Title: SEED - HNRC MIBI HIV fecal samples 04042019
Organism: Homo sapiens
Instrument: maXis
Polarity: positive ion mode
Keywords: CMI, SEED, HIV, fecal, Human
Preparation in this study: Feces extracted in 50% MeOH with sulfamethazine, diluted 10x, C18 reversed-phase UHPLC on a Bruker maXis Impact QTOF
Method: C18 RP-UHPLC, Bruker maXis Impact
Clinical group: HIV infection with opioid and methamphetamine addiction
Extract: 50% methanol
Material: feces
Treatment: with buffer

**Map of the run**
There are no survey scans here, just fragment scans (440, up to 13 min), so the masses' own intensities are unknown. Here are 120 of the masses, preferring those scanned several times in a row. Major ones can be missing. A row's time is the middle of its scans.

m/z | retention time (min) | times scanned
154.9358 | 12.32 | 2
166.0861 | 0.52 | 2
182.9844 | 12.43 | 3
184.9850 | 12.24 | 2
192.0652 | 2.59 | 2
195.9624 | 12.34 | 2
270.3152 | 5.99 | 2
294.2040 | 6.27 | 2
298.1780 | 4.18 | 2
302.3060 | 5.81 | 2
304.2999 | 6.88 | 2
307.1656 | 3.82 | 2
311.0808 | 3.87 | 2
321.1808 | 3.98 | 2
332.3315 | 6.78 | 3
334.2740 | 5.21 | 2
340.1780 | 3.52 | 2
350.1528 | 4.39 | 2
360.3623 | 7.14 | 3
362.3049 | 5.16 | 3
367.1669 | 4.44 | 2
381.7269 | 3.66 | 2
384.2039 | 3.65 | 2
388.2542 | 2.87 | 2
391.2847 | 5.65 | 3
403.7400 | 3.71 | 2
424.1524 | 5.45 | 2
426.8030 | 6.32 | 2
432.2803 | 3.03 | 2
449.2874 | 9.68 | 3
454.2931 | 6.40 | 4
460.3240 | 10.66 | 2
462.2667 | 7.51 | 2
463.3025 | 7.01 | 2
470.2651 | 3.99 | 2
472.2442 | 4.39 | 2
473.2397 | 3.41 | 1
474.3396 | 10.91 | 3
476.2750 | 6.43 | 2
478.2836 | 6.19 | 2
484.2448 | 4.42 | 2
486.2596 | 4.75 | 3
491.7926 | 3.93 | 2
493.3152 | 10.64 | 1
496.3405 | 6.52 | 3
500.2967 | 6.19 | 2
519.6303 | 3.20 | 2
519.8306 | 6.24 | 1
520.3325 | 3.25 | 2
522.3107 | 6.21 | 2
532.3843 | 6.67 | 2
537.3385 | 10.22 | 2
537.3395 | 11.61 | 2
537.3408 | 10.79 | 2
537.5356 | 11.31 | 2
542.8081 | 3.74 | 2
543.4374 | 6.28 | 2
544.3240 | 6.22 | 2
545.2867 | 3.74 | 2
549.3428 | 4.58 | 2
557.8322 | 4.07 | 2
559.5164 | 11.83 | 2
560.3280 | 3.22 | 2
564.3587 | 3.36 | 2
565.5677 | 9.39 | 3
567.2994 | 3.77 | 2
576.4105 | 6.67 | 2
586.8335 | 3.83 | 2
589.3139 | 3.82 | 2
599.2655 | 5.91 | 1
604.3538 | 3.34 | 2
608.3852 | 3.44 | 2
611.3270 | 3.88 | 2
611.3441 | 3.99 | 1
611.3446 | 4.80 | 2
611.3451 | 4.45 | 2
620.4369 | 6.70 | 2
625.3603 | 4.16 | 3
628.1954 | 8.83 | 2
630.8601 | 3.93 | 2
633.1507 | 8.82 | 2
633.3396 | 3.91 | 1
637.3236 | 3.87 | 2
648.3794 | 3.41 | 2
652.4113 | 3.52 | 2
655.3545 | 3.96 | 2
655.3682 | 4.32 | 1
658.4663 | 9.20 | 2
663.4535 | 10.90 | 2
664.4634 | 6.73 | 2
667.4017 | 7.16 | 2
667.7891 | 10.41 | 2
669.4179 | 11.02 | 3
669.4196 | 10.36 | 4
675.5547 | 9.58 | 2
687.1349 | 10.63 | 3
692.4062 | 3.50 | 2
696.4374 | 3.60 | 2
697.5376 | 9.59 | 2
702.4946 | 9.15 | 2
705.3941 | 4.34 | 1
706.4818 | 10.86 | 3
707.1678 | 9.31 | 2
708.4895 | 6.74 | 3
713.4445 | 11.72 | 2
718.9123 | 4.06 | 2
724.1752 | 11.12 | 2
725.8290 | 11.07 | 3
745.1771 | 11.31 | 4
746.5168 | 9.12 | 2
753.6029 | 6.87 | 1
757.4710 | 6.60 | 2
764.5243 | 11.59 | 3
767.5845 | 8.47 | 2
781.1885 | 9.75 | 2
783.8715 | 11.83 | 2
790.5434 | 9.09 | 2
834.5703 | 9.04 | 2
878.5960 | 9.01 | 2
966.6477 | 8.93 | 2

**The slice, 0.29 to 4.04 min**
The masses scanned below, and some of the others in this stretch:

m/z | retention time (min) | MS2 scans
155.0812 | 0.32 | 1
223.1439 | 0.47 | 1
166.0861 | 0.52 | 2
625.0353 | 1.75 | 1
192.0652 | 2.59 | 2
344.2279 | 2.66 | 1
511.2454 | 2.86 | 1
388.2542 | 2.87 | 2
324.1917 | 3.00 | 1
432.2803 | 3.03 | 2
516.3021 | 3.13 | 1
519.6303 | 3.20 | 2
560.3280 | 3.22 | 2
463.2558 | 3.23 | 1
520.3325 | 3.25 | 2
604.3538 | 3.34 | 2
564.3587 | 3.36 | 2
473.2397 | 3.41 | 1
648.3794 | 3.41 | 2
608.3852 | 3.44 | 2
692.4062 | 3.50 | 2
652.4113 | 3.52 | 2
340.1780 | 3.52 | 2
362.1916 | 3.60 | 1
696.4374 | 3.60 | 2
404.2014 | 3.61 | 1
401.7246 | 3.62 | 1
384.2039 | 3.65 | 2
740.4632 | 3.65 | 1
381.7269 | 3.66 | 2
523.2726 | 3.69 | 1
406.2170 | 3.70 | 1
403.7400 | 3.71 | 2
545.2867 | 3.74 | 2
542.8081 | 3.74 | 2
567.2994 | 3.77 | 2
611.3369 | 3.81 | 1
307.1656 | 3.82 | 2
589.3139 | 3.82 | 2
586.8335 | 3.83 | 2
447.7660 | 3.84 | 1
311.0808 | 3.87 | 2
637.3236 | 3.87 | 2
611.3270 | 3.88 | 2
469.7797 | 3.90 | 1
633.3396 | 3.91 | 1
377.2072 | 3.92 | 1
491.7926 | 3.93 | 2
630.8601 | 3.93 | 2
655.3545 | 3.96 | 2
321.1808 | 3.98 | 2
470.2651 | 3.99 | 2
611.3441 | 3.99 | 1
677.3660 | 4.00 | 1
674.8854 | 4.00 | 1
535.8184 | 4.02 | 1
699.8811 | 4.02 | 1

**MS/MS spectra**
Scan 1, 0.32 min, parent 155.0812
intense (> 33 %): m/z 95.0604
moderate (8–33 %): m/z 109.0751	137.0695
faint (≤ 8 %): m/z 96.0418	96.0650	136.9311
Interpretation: Ion C7H11N2O2+, likely [M+H]+ of C7H10N2O2; structure open. A better scan would help confirm this.
Peak formulas, by exact mass:
- 109.0751 = C6H9N2+ loss of CH2O2
- 95.0604 = C5H7N2+ loss of C2H4O2

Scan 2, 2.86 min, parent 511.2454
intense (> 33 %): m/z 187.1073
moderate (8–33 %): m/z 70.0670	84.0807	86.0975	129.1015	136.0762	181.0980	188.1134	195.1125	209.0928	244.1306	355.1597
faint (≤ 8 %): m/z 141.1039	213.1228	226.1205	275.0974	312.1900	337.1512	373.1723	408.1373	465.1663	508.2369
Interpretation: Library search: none. Formula: undetermined. By mass alone: 136.0762 C8H10NO+, 84.0807 C5H10N+.

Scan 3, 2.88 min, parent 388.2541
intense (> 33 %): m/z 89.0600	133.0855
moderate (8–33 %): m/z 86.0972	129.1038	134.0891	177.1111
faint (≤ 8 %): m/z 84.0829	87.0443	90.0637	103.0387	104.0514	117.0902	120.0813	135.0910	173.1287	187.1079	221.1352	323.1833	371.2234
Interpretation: Likely Octaethylene glycol, OCCOCCOCCOCCOCCOCCOCCOCCO (C16H34O9, [M+NH4]+). Class: Organooxygen compounds.
Ranked candidates for C16H34O9 [M+NH4]+:
- Octaethylene glycol, OCCOCCOCCOCCOCCOCCOCCOCCO 0.88
- other 0.12
Peak formulas, by exact mass:
- 177.1111 = C8H17O4+ (piece *CCOCCOCCOCCO)
- 133.0855 = C6H13O3+ (piece *CCOCCOCCO)
- 103.0387 = C4H7O3+
- 89.0600 = C4H9O2+ (piece *CCOCCO)

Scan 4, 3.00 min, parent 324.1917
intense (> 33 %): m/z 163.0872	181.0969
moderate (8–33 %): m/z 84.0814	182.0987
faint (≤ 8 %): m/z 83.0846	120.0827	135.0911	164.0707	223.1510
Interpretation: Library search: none. Formula candidates: C16H26N3O4+ 0.85. Top candidate: [M+H]+ of C16H25N3O4. Under C16H26N3O4+: fragments: 181.0969 C9H13N2O2+, 164.0707 C9H10NO2+, 163.0872 C9H11N2O+, 135.0911 C8H11N2+, 84.0814 C5H10N+, 83.0846 C6H11+.

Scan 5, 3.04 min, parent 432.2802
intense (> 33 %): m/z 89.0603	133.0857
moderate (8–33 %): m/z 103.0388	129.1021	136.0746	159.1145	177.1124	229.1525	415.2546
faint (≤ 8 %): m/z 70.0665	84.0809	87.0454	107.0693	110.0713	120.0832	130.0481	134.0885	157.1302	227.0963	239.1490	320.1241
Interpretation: Likely Nonaethylene glycol, OCCOCCOCCOCCOCCOCCOCCOCCOCCO (C18H38O10, [M+NH4]+). Class: Organooxygen compounds.
Ranked candidates for C18H38O10 [M+NH4]+:
- Nonaethylene glycol, OCCOCCOCCOCCOCCOCCOCCOCCOCCO 0.83
- other 0.17
Peak formulas, by exact mass:
- 415.2546 = C18H39O10+ loss of NH3
- 239.1490 = C10H23O6+ (piece *OCCOCCOCCOCCOCCO)
- 177.1124 = C8H17O4+ (piece *CCOCCOCCOCCO)
- 133.0857 = C6H13O3+ (piece *CCOCCOCCO)
- 107.0693 = C4H11O3+ (piece *OCCOCCO)
- 103.0388 = C4H7O3+
- 89.0603 = C4H9O2+ (piece *CCOCCO)

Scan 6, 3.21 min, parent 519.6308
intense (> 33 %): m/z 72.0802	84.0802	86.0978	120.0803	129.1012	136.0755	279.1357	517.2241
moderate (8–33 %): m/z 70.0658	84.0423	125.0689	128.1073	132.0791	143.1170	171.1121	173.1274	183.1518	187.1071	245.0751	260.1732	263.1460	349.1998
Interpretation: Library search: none. Formula: undetermined. By mass alone: 136.0755 C8H10NO+, 128.1073 C7H14NO+, 120.0803 C8H10N+, 84.0802 C5H10N+, 72.0802 C4H10N+, 70.0658 C4H8N+.

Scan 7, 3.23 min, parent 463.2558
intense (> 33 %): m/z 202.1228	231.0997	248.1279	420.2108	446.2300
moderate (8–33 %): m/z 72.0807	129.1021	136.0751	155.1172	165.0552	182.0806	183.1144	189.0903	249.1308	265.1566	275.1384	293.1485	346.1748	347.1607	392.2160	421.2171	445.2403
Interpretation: Ion C23H35N4O6+, likely [M+H]+ of C23H34N4O6; structure open.
Peak formulas, by exact mass:
- 446.2300 = C23H32N3O6+ loss of NH3
- 420.2108 = C21H30N3O6+ loss of C2H5N
- 392.2160 = C20H30N3O5+ loss of C3H5NO
- 347.1607 = C18H23N2O5+ loss of C5H12N2O
- 346.1748 = C18H24N3O4+ loss of C5H11NO2
- 293.1485 = C15H21N2O4+ loss of C8H14N2O2
- 275.1384 = C15H19N2O3+ loss of C8H16N2O3
- 265.1566 = C17H19N3+•
- 248.1279 = C14H18NO3+
- 231.0997 = C12H13N3O2+•
- 202.1228 = C13H16NO+
- 189.0903 = C12H13O2+
- 182.0806 = C9H12NO3+
- 165.0552 = C9H9O3+
- 155.1172 = C8H15N2O+
- 136.0751 = C8H10NO+
- 129.1021 = C6H13N2O+
- 72.0807 = C4H10N+

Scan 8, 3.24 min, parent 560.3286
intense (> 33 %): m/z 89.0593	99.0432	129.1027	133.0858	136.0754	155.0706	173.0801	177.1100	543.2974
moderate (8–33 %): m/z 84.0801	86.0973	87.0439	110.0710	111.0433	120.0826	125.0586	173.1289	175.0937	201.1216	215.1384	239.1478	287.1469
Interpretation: Composition C24H50NO13+; not identified further. A better scan would help confirm this.
Peak formulas, by exact mass:
- 239.1478 = C10H23O6+
- 173.0801 = C8H13O4+
- 155.0706 = C8H11O3+
- 133.0858 = C6H13O3+
- 111.0433 = C6H7O2+
- 99.0432 = C5H7O2+
- 89.0593 = C4H9O2+
- 87.0439 = C4H7O2+

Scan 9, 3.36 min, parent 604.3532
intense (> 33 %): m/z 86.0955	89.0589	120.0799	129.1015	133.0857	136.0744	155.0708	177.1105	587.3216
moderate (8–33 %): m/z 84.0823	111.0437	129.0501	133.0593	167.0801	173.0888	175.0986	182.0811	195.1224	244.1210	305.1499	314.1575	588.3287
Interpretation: Composition C26H54NO14+; not identified further. A better scan would help confirm this.

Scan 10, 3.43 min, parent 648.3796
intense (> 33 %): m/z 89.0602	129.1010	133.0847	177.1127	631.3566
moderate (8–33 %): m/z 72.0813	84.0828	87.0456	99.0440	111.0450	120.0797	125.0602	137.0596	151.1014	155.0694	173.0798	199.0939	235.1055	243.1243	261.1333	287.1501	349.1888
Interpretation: Ion C28H58NO15+, likely [M+NH4]+ of C28H54O15; structure open.
Ranked candidates for C28H54O15 [M+NH4]+:
- O=C(O)CCCCC(=O)OCCOCCOCCOCCOCCOCCOCCOCCOCCOCCOCCO 0.12
- O=C(CCCCC(=O)OCCOCCOCCOCCOCCOCCO)OCCOCCOCCOCCOCCO (in silico) 0.05
- OCCOCCOCCOCCOCCOCCOC1COC2C(OCCOCCOCCOCCOCCO)COC12 (in silico) 0.05
- other 0.78
Peak formulas, by exact mass:
- 349.1888 = C19H27NO5+•
- 287.1501 = C14H23O6+
- 261.1333 = C12H21O6+
- 243.1243 = C15H17NO2+•
- 177.1127 = C8H17O4+
- 173.0798 = C8H13O4+
- 155.0694 = C8H11O3+
- 137.0596 = C8H9O2+
- 125.0602 = C7H9O2+
- 111.0450 = C6H7O2+
- 99.0440 = C5H7O2+
- 89.0602 = C4H9O2+

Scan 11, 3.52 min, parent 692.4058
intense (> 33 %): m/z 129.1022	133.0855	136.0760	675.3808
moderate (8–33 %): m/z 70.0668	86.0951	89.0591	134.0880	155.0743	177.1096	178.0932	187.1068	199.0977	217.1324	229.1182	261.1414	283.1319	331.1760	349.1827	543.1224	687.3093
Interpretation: Composition C30H62NO16+; not identified further. A better scan would help confirm this.

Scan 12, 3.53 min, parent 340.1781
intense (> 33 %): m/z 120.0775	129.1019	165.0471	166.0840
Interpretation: Ion formula probably C14H30NO6S+. A better scan would help confirm this. Much of the strong signal is not assigned to this ion.

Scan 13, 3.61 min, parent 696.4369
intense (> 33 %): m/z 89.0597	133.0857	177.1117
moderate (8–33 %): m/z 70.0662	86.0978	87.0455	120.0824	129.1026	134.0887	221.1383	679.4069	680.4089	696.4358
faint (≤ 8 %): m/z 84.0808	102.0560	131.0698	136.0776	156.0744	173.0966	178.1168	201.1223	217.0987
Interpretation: Likely HO-PEG15-OH, OCCOCCOCCOCCOCCOCCOCCOCCOCCOCCOCCOCCOCCOCCOCCO (C30H62O16, [M+NH4]+). A better scan would help confirm this.
Ranked candidates for C30H62O16 [M+NH4]+:
- HO-PEG15-OH, OCCOCCOCCOCCOCCOCCOCCOCCOCCOCCOCCOCCOCCOCCOCCO 0.79
- other 0.21
Peak formulas, by exact mass:
- 696.4358 = precursor
- 680.4089 = C29H62NO16+ loss of CH4
- 221.1383 = C10H21O5+ (piece *CCOCCOCCOCCOCCO)
- 177.1117 = C8H17O4+ (piece *CCOCCOCCOCCO)
- 173.0966 = C12H13O+
- 133.0857 = C6H13O3+ (piece *CCOCCOCCO)
- 131.0698 = C6H11O3+
- 89.0597 = C4H9O2+ (piece *CCOCCO)

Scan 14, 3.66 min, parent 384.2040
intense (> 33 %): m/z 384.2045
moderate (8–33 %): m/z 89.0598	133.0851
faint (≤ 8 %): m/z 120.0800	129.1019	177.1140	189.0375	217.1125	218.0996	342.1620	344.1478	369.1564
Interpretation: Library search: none. Formula: undetermined. By mass alone: 120.0800 C8H10N+, 89.0598 C4H9O2+.

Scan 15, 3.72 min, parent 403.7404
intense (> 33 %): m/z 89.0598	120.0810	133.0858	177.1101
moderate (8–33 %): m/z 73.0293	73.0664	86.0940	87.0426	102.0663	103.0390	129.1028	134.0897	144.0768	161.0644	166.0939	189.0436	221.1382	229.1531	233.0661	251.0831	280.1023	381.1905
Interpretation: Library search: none. Formula: undetermined. By mass alone: 133.0858 C6H13O3+, 129.1028 C6H13N2O+, 120.0810 C8H10N+, 103.0390 C4H7O3+, 89.0598 C4H9O2+.

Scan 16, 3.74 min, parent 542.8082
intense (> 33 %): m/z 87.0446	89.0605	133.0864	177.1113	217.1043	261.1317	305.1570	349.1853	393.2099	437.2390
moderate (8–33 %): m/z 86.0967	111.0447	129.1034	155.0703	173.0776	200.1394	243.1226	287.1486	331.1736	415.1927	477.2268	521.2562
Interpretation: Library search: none. Formula: undetermined. By mass alone: 155.0703 C8H11O3+, 133.0864 C6H13O3+, 111.0447 C6H7O2+, 87.0446 C4H7O2+, 86.0967 C5H12N+.

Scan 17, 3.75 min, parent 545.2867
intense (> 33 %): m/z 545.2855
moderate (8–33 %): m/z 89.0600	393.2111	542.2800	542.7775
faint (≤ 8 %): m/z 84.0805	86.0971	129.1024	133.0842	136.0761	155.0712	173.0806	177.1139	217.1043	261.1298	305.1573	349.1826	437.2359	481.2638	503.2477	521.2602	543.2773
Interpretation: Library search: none. Formula: undetermined. By mass alone: 136.0761 C8H10NO+, 129.1024 C6H13N2O+, 89.0600 C4H9O2+, 86.0971 C5H12N+, 84.0805 C5H10N+.

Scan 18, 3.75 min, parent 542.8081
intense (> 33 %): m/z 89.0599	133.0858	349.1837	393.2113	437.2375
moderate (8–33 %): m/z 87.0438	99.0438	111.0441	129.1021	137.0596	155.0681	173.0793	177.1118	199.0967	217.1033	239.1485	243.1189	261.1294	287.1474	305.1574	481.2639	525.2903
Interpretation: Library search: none. Formula: undetermined. By mass alone: 133.0858 C6H13O3+, 129.1021 C6H13N2O+, 111.0441 C6H7O2+, 89.0599 C4H9O2+, 87.0438 C4H7O2+.

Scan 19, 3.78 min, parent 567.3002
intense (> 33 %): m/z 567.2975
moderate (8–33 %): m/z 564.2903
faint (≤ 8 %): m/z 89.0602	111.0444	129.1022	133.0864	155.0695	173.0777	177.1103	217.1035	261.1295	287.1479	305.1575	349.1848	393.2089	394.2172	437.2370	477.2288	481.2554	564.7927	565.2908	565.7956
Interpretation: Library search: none. Formula: undetermined. By mass alone: 133.0864 C6H13O3+, 129.1022 C6H13N2O+, 111.0444 C6H7O2+, 89.0602 C4H9O2+.

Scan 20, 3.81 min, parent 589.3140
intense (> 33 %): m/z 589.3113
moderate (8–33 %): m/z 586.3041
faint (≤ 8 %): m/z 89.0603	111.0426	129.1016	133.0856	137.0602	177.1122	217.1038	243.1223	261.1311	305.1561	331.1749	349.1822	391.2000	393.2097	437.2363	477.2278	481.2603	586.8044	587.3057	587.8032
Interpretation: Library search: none. Formula: undetermined. By mass alone: 137.0602 C8H9O2+, 89.0603 C4H9O2+.

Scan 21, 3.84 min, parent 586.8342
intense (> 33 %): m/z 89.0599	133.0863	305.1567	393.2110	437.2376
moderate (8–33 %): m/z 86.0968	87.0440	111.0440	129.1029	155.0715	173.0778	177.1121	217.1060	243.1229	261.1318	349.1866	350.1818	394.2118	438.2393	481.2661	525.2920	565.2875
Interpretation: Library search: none. Formula: undetermined. By mass alone: 133.0863 C6H13O3+, 129.1029 C6H13N2O+, 111.0440 C6H7O2+, 89.0599 C4H9O2+, 87.0440 C4H7O2+, 86.0968 C5H12N+.

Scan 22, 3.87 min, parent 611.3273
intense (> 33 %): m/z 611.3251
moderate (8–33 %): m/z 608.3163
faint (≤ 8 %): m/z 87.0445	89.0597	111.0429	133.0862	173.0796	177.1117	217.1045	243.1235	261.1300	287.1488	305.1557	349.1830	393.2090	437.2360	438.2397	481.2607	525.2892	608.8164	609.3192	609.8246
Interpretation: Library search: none. Formula: undetermined. By mass alone: 133.0862 C6H13O3+, 89.0597 C4H9O2+, 87.0445 C4H7O2+.

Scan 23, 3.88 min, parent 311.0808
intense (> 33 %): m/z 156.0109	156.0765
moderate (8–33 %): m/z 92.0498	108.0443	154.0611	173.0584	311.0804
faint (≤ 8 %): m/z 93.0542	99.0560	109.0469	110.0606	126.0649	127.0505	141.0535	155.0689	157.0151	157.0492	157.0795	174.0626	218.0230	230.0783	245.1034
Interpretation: Likely Sulfadimethoxine, COc1cc(NS(=O)(=O)c2ccc(N)cc2)nc(OC)n1 (C12H14N4O4S, [M+H]+). Class: Benzene and substituted derivatives.
Ranked candidates for C12H14N4O4S [M+H]+:
- Sulfadimethoxine, COc1cc(NS(=O)(=O)c2ccc(N)cc2)nc(OC)n1 0.79
- sulphamoprine, COc1cc(OC)nc(NS(=O)(=O)c2ccc(N)cc2)n1 0.09
- Sulfadoxine, COc1ncnc(NS(=O)(=O)c2ccc(N)cc2)c1OC 0.05
- other 0.07
Peak formulas, by exact mass:
- 311.0804 = precursor
- 245.1034 = C12H13N4O2+ loss of H2O2S
- 218.0230 = C6H8N3O4S+ (piece *S(=O)(=O)Nc1cc(OC)nc(OC)n1)
- 156.0765 = C6H10N3O2+ (piece *Nc1cc(OC)nc(OC)n1)
- 156.0109 = C6H6NO2S+ (piece *S(=O)(=O)c1ccc(N)cc1)
- 154.0611 = C6H8N3O2+ (piece *Nc1cc(OC)nc(OC)n1)
- 108.0443 = C6H6NO+
- 92.0498 = C6H6N+ (piece *c1ccc(N)cc1)

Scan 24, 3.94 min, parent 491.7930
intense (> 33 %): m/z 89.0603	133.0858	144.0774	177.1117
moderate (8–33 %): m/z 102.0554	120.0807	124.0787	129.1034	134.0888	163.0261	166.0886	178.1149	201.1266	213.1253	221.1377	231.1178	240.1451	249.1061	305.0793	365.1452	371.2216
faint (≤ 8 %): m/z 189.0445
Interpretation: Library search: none. Formula: undetermined. By mass alone: 133.0858 C6H13O3+, 120.0807 C8H10N+, 102.0554 C4H8NO2+, 89.0603 C4H9O2+.

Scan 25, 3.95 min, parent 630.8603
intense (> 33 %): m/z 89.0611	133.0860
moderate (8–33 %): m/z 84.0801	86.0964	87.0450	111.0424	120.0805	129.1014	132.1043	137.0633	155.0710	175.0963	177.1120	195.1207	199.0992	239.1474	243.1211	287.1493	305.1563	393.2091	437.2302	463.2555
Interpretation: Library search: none. Formula: undetermined. By mass alone: 133.0860 C6H13O3+, 120.0805 C8H10N+, 86.0964 C5H12N+, 84.0801 C5H10N+.

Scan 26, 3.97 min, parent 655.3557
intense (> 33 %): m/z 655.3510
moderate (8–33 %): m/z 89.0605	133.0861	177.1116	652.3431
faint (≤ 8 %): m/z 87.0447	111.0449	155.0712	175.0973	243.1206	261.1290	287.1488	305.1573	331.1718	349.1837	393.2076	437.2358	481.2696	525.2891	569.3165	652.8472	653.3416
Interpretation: Ion formula probably C30H55O15+. A better scan would help confirm this.
Peak formulas, by exact mass:
- 655.3510 = precursor
- 569.3165 = C26H49O13+ loss of C4H6O2
- 525.2891 = C24H45O12+ loss of C6H10O3
- 437.2358 = C20H37O10+
- 349.1837 = C16H29O8+
- 287.1488 = C14H23O6+
- 177.1116 = C8H17O4+
- 175.0973 = C8H15O4+
- 133.0861 = C6H13O3+
- 111.0449 = C6H7O2+
- 89.0605 = C4H9O2+
- 87.0447 = C4H7O2+

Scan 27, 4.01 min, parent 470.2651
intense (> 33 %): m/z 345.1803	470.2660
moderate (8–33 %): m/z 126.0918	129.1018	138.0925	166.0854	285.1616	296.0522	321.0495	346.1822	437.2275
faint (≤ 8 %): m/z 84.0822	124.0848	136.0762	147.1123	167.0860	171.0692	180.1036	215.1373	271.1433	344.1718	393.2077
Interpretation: Ion formula probably C26H36N3O5+. Possibly formed in the source.
Peak formulas, by exact mass:
- 470.2660 = precursor
- 393.2077 = C25H29O4+ loss of CH7N3O
- 345.1803 = C19H25N2O4+ loss of C7H11NO
- 271.1433 = C16H19N2O2+ loss of C10H17NO3
- 167.0860 = C13H11+
- 166.0854 = C9H12NO2+
- 147.1123 = C6H15N2O2+
- 136.0762 = C8H10NO+
- 129.1018 = C6H13N2O+
- 126.0918 = C7H12NO+

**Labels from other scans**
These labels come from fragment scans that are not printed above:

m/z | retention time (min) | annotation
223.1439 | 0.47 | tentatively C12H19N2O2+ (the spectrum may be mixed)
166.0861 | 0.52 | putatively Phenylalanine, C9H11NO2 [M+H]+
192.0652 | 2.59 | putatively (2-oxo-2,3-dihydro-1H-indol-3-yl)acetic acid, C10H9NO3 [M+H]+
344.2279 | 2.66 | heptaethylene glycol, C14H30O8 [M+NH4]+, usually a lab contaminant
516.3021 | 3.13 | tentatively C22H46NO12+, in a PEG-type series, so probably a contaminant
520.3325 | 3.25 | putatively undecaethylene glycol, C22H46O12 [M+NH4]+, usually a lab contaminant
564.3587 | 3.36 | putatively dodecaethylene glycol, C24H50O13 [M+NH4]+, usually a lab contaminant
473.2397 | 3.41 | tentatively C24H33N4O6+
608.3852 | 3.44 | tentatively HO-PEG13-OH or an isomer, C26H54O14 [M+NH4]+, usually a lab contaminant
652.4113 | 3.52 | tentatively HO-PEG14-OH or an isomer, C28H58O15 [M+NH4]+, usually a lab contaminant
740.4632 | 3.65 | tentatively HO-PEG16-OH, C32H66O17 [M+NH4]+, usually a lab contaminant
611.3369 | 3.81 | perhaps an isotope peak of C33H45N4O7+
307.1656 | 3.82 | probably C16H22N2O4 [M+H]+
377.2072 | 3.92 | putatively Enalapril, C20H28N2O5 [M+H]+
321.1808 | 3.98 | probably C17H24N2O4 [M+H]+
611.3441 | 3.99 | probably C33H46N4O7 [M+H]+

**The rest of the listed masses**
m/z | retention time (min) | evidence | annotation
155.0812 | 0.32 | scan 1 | probably C7H10N2O2 [M+H]+
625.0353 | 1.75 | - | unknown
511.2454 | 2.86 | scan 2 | unknown
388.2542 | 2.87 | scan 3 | likely Octaethylene glycol, C16H34O9 [M+NH4]+, usually a lab contaminant
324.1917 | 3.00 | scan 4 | unknown
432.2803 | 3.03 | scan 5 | likely Nonaethylene glycol, C18H38O10 [M+NH4]+, usually a lab contaminant
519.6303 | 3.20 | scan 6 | unknown
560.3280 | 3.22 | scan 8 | probably C24H50NO13+, in a PEG-type series, so probably a contaminant
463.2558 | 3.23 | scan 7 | probably C23H34N4O6 [M+H]+
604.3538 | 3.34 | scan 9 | probably C26H54NO14+, in a PEG-type series, so probably a contaminant
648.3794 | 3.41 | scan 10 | probably C28H54O15 [M+NH4]+, in a PEG-type series, so probably a contaminant
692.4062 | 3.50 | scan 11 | probably C30H62NO16+, in a PEG-type series, so probably a contaminant
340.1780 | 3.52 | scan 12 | tentatively C14H30NO6S+ (the spectrum may be mixed)
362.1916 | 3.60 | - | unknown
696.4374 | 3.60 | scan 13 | likely HO-PEG15-OH, C30H62O16 [M+NH4]+, usually a lab contaminant
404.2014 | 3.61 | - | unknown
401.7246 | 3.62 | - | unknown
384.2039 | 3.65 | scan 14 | unknown
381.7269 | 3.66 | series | likely a PEG-type polymer or detergent, in a series with steps of C2H4O
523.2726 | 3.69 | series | likely a PEG-type polymer or detergent, in a series with steps of C2H4O
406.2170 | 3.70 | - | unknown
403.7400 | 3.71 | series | likely a PEG-type polymer or detergent, in a series with steps of C2H4O
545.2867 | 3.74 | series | likely a PEG-type polymer or detergent, in a series with steps of C2H4O
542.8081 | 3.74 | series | likely a PEG-type polymer or detergent, in a series with steps of C2H4O
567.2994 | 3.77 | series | likely a PEG-type polymer or detergent, in a series with steps of C2H4O
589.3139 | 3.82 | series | likely a PEG-type polymer or detergent, in a series with steps of C2H4O
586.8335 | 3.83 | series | likely a PEG-type polymer or detergent, in a series with steps of C2H4O
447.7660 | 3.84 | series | likely a PEG-type polymer or detergent, in a series with steps of C2H4O
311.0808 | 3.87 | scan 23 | likely Sulfadimethoxine, C12H14N4O4S [M+H]+, often an added standard
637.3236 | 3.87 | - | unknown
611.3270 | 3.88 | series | likely a PEG-type polymer or detergent, in a series with steps of C2H4O
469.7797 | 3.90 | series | likely a PEG-type polymer or detergent, in a series with steps of C2H4O
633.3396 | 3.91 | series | likely a PEG-type polymer or detergent, in a series with steps of C2H4O
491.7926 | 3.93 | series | likely a PEG-type polymer or detergent, in a series with steps of C2H4O
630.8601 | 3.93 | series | likely a PEG-type polymer or detergent, in a series with steps of C2H4O
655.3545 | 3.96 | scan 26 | tentatively C30H55O15+, in a PEG-type series, so probably a contaminant
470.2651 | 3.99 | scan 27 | tentatively C26H36N3O5+
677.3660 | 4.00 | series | likely a PEG-type polymer or detergent, in a series with steps of C2H4O
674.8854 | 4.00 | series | likely a PEG-type polymer or detergent, in a series with steps of C2H4O
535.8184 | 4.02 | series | likely a PEG-type polymer or detergent, in a series with steps of C2H4O
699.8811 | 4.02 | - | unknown